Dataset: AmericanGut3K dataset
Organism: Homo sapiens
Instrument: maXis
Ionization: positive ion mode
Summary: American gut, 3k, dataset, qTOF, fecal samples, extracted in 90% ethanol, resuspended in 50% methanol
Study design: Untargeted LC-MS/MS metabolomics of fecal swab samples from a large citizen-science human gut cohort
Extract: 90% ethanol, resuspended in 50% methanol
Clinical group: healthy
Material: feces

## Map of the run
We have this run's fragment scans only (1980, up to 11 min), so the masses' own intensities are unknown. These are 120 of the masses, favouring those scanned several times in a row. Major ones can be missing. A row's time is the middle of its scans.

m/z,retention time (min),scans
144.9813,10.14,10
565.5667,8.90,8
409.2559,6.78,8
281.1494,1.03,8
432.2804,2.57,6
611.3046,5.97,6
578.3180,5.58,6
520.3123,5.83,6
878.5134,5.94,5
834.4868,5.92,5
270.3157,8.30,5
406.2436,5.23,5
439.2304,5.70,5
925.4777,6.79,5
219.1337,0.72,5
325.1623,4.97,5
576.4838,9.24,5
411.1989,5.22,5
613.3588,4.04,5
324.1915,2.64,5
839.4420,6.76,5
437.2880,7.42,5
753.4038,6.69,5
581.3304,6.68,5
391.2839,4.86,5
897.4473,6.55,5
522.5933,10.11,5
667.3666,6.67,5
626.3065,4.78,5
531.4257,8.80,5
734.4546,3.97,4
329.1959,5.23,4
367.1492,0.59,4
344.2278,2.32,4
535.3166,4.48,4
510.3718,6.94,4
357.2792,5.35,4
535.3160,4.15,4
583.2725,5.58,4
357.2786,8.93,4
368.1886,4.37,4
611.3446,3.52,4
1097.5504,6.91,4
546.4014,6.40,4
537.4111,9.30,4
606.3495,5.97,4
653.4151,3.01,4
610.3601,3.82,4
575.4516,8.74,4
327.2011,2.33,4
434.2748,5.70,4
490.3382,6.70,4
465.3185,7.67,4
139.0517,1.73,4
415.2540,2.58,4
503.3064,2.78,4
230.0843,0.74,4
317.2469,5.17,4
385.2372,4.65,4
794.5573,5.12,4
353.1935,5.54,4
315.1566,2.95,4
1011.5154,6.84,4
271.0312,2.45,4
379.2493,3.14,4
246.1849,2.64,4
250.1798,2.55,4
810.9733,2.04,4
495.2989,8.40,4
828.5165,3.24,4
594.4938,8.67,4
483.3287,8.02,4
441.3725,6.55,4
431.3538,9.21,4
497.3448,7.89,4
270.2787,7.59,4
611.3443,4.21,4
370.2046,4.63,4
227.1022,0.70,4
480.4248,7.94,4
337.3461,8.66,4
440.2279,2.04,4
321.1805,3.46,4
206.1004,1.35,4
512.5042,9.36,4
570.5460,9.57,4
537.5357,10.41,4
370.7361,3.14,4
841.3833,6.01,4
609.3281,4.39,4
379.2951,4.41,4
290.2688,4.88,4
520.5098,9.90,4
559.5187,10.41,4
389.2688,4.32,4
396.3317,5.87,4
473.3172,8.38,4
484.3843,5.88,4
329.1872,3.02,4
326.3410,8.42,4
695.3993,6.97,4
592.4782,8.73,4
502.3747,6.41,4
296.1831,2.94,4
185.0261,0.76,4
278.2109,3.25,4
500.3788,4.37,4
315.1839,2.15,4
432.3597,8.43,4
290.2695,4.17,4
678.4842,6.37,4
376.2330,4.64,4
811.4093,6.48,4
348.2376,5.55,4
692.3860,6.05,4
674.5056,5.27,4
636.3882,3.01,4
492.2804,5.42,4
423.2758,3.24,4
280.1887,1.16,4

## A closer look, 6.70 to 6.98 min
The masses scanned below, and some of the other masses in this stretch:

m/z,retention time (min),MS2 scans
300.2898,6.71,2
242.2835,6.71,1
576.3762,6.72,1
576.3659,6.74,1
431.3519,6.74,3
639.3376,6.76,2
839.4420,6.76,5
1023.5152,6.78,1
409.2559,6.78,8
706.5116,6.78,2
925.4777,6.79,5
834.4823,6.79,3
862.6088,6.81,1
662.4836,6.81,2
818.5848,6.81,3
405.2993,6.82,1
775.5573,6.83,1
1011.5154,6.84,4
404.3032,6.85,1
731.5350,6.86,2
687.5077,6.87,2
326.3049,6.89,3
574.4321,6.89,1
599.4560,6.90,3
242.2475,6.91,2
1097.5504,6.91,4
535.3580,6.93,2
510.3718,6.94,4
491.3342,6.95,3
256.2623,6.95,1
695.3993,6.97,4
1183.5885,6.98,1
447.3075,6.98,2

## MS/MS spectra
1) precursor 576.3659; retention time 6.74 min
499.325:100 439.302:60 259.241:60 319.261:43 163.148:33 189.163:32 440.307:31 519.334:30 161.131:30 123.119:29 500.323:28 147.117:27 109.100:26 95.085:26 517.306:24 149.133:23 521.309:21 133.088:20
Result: Small ions: 163.148 C12H19+, 149.133 C11H17+, 147.117 C11H15+, 95.085 C7H11+. No confident formula. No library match.

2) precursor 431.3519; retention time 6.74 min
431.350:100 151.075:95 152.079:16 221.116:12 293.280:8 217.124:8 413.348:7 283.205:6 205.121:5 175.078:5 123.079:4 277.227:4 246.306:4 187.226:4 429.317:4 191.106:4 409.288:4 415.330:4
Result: The ion is C28H47O3+. This scan alone may not settle the call.
Peaks: m/z 151.075 C9H11O2+ | m/z 205.121 C13H17O2+ | m/z 221.116 C13H17O3+ | m/z 431.350 C28H47O3+ (precursor)

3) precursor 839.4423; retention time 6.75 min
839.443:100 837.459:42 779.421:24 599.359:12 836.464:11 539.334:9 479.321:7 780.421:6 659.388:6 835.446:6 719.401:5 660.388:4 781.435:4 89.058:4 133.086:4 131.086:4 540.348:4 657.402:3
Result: Tentative composition C41H68NaO16+. This scan alone may not settle the call.
Peaks: m/z 479.321 C24H47O9+ | m/z 539.334 C31H48NaO6+ | m/z 599.359 C28H55O13+ | m/z 719.401 C39H59O12+ | m/z 780.421 C39H65NaO14+• | m/z 839.443 C41H68NaO16+ (precursor)

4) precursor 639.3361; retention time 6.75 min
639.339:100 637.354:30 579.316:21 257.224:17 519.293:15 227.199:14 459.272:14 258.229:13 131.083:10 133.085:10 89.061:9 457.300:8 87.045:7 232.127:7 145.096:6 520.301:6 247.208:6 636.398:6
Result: Precursor loses C6H12O6 to 459.272. Small ions: 145.096 C6H13N2O2+. No confident formula. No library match.

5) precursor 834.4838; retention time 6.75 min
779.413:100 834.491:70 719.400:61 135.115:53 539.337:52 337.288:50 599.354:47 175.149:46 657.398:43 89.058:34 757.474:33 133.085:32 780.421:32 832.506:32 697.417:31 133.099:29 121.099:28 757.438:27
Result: No confident formula. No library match.

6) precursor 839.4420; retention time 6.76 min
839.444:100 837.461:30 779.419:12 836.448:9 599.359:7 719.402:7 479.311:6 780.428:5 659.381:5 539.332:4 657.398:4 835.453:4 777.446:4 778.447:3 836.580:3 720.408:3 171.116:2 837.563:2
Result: Precursor loses C2H4O2 to 779.419, C6H12O6 to 659.381. Small ions: 171.116 C13H15+. No confident formula. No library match.

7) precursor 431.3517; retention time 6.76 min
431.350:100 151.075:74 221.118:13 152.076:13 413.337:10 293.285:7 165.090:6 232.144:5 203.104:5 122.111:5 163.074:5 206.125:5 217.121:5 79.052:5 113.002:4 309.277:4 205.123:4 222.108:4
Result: Tentative composition C28H47O3+. This scan alone may not settle the call.
Peaks: m/z 151.075 C9H11O2+ | m/z 165.090 C10H13O2+ | m/z 217.121 C14H17O2+ | m/z 221.118 C13H17O3+ | m/z 309.277 C20H37O2+ loss of C8H10O | m/z 431.350 C28H47O3+ (precursor)

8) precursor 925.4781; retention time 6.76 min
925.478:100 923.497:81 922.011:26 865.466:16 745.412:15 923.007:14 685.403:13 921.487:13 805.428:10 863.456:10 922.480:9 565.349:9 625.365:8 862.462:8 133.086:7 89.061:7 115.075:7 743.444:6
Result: Tentative composition C45H74NaO18+. This scan alone may not settle the call.

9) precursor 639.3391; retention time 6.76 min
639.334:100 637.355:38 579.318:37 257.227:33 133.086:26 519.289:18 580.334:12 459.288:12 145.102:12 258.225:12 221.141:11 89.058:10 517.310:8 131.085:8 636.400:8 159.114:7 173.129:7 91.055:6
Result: Tentative composition C31H52NaO12+. This scan alone may not settle the call.
Peaks: m/z 131.085 C10H11+ | m/z 257.227 C19H29+ | m/z 517.310 C28H46NaO7+ loss of C3H6O5 | m/z 519.289 C27H44NaO8+ loss of C4H8O4 | m/z 579.318 C31H47O10+ | m/z 639.334 C31H52NaO12+ (precursor)

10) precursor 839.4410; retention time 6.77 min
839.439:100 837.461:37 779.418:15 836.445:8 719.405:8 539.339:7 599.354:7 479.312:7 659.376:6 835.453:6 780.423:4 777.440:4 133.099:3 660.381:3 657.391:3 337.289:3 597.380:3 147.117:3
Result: Tentative composition C41H68NaO16+. This scan alone may not settle the call.

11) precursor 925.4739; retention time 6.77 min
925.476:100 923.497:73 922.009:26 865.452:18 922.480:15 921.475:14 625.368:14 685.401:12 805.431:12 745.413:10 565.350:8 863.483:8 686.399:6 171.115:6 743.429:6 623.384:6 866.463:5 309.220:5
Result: Tentative composition C45H74NaO18+. This scan alone may not settle the call.

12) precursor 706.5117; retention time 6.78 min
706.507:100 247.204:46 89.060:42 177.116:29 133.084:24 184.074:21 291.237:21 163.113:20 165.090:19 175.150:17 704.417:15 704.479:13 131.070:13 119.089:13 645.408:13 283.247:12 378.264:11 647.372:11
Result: Small ions: 131.070 C6H11O3+, 89.060 C4H9O2+. Commonly read as 89.060 (polyethylene glycol unit), though other structures fit. No confident formula. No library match.

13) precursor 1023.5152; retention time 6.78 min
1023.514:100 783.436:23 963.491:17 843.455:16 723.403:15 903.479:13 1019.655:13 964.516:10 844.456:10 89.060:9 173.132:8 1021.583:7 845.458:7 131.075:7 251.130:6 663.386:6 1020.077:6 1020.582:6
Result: Tentative composition C50H80NaO20+. This scan alone may not settle the call.

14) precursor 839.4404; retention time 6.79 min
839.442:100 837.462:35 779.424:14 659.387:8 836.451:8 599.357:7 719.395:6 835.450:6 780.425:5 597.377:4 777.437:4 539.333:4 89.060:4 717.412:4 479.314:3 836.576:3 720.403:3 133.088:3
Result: Tentative composition C41H68NaO16+. This scan alone may not settle the call.
Peaks: m/z 89.060 C4H9O2+ | m/z 479.314 C29H44NaO4+ | m/z 539.333 C31H48NaO6+ | m/z 597.377 C34H54NaO7+ | m/z 599.357 C33H52NaO8+ | m/z 717.412 C38H62NaO11+ loss of C3H6O5 | m/z 777.437 C40H66NaO13+ loss of CH2O3 | m/z 779.424 C41H63O14+ | m/z 839.442 C41H68NaO16+ (precursor)

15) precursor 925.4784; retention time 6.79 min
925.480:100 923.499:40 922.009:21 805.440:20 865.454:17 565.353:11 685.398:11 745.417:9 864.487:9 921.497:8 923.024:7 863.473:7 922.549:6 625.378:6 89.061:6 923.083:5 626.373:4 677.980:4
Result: Tentative composition C45H74NaO18+. This scan alone may not settle the call.

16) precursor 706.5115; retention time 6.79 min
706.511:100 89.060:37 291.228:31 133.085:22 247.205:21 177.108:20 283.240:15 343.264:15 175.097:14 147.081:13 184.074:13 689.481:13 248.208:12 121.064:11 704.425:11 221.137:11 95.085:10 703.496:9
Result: Precursor loses NH3 to 689.481. Small ions: 95.085 C7H11+, 89.060 C4H9O2+. Commonly read as 89.060 (polyethylene glycol unit), though other structures fit. No confident formula. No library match.

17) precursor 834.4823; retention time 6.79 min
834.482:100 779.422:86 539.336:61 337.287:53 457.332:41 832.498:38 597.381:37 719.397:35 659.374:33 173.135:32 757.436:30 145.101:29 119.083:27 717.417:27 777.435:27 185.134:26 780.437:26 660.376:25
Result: Tentative composition C41H72NO16+.
Peaks: m/z 145.101 C11H13+ | m/z 337.287 C25H37+ | m/z 597.381 C29H57O12+ | m/z 660.376 C29H58NO15+ loss of C12H14O | m/z 717.417 C40H61O11+ | m/z 719.397 C39H59O12+ | m/z 757.436 C39H65O14+ loss of C2H7NO2 | m/z 780.437 C37H66NO16+ loss of C4H6 | m/z 834.482 C41H72NO16+ (precursor)

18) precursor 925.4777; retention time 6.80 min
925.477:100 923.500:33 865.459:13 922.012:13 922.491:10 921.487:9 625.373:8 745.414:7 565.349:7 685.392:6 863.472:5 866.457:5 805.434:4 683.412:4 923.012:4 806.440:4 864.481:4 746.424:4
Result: Tentative composition C45H74NaO18+. This scan alone may not settle the call.
Peaks: m/z 565.349 C33H50NaO6+ | m/z 683.412 C38H60NaO9+ | m/z 745.414 C39H62NaO12+ loss of C6H12O6 | m/z 863.472 C44H72NaO15+ loss of CH2O3 | m/z 864.481 C44H73NaO15+• | m/z 865.459 C45H69O16+ | m/z 866.457 C43H71NaO16+• | m/z 925.477 C45H74NaO18+ (precursor)

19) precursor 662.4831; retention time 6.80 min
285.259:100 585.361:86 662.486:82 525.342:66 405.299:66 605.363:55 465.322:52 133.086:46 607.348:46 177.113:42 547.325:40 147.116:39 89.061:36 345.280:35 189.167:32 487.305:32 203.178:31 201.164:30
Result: Small ions: 147.116 C11H15+. No confident formula. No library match.

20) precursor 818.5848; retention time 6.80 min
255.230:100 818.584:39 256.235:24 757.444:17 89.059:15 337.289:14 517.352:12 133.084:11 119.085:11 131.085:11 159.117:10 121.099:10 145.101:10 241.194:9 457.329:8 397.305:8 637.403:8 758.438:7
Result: Tentative composition C44H85NO10P+.
Peaks: m/z 119.085 C9H11+ | m/z 131.085 C10H11+ | m/z 145.101 C11H13+ | m/z 159.117 C12H15+ | m/z 241.194 C18H25+ | m/z 255.230 C16H31O2+ | m/z 337.289 C25H37+ | m/z 397.305 C20H46O5P+ | m/z 457.329 C22H50O7P+ | m/z 637.403 C32H62O10P+ loss of C12H23N | m/z 818.584 C44H85NO10P+ (precursor)

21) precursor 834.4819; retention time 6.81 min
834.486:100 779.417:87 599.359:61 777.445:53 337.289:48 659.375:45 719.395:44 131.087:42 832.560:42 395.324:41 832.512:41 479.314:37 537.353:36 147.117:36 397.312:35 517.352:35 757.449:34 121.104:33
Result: Tentative composition C41H72NO16+. Another ion of the same compound would help confirm this.
Peaks: m/z 147.117 C11H15+ | m/z 337.289 C25H37+ | m/z 517.352 C31H49O6+ | m/z 599.359 C28H55O13+ | m/z 719.395 C39H59O12+ | m/z 777.445 C38H67NO15+• | m/z 834.486 C41H72NO16+ (precursor)

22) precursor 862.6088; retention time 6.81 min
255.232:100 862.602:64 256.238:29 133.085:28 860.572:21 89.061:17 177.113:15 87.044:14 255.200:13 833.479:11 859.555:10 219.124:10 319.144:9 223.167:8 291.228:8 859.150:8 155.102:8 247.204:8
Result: Likely CCCCCCCCCCCCCC(=O)OCCOCCOCCOCCOCCOCCOCCOCCOCCOCCOCCOCCOCCOCCO or a close isomer (C42H84O16, [M+NH4]+). Class: Fatty Acyls. This scan alone may not settle the call.
Peaks: m/z 87.044 C4H7O2+ | m/z 247.204 C17H27O+ | m/z 255.232 C16H31O2+ | m/z 862.602 C42H88NO16+ (precursor)

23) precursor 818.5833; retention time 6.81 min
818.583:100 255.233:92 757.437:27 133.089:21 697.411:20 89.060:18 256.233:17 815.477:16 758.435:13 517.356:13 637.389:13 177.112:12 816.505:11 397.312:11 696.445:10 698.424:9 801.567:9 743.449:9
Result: Tentative composition C40H84NO15+. This scan alone may not settle the call.

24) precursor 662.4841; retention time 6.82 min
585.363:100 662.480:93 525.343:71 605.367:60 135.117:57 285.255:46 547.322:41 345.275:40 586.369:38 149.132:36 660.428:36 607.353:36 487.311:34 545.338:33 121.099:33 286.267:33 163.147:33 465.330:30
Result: Small ions: 163.147 C12H19+, 149.132 C11H17+, 135.117 C10H15+. No confident formula. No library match.

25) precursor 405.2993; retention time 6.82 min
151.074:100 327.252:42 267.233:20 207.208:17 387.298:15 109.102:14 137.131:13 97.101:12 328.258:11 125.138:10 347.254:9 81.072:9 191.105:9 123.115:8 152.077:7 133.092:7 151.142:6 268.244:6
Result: Tentative composition C25H41O4+. This scan alone may not settle the call. Much of the strong signal is not assigned to this ion.

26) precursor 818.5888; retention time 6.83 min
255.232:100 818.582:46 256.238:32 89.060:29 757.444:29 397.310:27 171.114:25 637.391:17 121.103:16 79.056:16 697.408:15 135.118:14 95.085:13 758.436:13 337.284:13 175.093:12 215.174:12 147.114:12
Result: Tentative composition C44H85NO10P+.
Peaks: m/z 95.085 C7H11+ | m/z 255.232 C16H31O2+ | m/z 337.284 C18H42O3P+ | m/z 397.310 C27H41O2+ | m/z 818.582 C44H85NO10P+ (precursor)

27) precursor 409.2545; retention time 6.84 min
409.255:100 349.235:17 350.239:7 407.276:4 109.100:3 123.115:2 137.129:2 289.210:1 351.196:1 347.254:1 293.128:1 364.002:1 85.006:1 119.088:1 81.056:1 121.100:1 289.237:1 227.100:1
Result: Tentative composition C21H38NaO6+. This scan alone may not settle the call.
Peaks: m/z 121.100 C9H13+ | m/z 289.237 C16H33O4+ loss of C5H5NaO2 | m/z 347.254 C20H36NaO3+ loss of CH2O3 | m/z 349.235 C19H34NaO4+ loss of C2H4O2 | m/z 409.255 C21H38NaO6+ (precursor)

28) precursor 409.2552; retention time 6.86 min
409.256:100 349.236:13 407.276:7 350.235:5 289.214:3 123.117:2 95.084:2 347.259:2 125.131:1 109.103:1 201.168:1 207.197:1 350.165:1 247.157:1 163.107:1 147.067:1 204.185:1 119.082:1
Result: Likely formula C21H38O6 ([M+Na]+, ion C21H38NaO6+).
Peaks: m/z 123.117 C9H15+ | m/z 125.131 C9H17+ | m/z 409.256 C21H38NaO6+ (precursor)

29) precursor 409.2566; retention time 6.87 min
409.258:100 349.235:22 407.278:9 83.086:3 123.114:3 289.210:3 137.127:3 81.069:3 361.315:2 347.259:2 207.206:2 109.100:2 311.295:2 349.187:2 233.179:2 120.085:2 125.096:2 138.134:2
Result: Tentative composition C21H38NaO6+. This scan alone may not settle the call.
Peaks: m/z 81.069 C6H9+ | m/z 83.086 C6H11+ | m/z 125.096 C8H13O+ | m/z 349.235 C19H34NaO4+ loss of C2H4O2 | m/z 409.258 C21H38NaO6+ (precursor)

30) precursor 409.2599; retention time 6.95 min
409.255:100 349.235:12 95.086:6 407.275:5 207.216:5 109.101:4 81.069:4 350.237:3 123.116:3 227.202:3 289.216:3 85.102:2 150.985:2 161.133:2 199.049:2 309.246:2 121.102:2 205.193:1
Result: Tentative composition C23H37O6+. This scan alone may not settle the call.
Peaks: m/z 81.069 C6H9+ | m/z 95.086 C7H11+ | m/z 109.101 C8H13+ | m/z 121.102 C9H13+ | m/z 123.116 C9H15+ | m/z 161.133 C12H17+ | m/z 289.216 C19H29O2+ loss of C4H8O4 | m/z 349.235 C21H33O4+ loss of C2H4O2 | m/z 409.255 C23H37O6+ (precursor)

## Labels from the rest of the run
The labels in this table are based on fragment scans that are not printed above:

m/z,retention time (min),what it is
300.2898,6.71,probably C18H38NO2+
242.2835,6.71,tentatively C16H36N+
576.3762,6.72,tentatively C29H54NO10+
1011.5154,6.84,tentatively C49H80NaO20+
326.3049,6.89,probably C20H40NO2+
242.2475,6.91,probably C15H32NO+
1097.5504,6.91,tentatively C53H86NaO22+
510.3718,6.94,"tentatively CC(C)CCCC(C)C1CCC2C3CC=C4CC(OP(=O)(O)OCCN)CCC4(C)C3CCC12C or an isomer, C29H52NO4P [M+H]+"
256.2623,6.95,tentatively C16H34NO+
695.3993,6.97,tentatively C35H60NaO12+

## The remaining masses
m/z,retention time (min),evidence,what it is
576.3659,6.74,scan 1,unlabelled
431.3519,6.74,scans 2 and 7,probably C28H47O3+
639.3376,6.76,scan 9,tentatively C31H52NaO12+
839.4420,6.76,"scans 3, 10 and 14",tentatively C41H68NaO16+
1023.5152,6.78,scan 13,tentatively C50H80NaO20+
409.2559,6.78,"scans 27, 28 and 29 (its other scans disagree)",probably C21H38O6 [M+Na]+
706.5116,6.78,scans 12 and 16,unlabelled
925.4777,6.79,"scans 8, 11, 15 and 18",tentatively C45H74NaO18+
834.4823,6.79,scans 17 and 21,tentatively C41H72NO16+
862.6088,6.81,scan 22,"likely CCCCCCCCCCCCCC(=O)OCCOCCOCCOCCOCCOCCOCCOCCOCCOCCOCCOCCOCCOCCO or an isomer, C42H84O16 [M+NH4]+, usually a lab contaminant"
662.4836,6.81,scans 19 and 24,unlabelled
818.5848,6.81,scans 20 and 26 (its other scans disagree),tentatively C44H85NO10P+
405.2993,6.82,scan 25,tentatively C25H41O4+ (the spectrum may be mixed)
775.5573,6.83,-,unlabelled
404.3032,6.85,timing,probably [M+NH4]+ of the molecule that gives 409.2559 (C21H38O6)
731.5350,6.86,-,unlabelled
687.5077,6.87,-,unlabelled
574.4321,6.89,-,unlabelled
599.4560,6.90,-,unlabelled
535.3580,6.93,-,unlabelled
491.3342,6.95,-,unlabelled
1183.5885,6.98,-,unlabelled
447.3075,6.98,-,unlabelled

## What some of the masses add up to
- At 6.78 min, 2 masses probably come from one molecule, C21H38O6: 409.2559 [M+Na]+ and 404.3032 [M+NH4]+.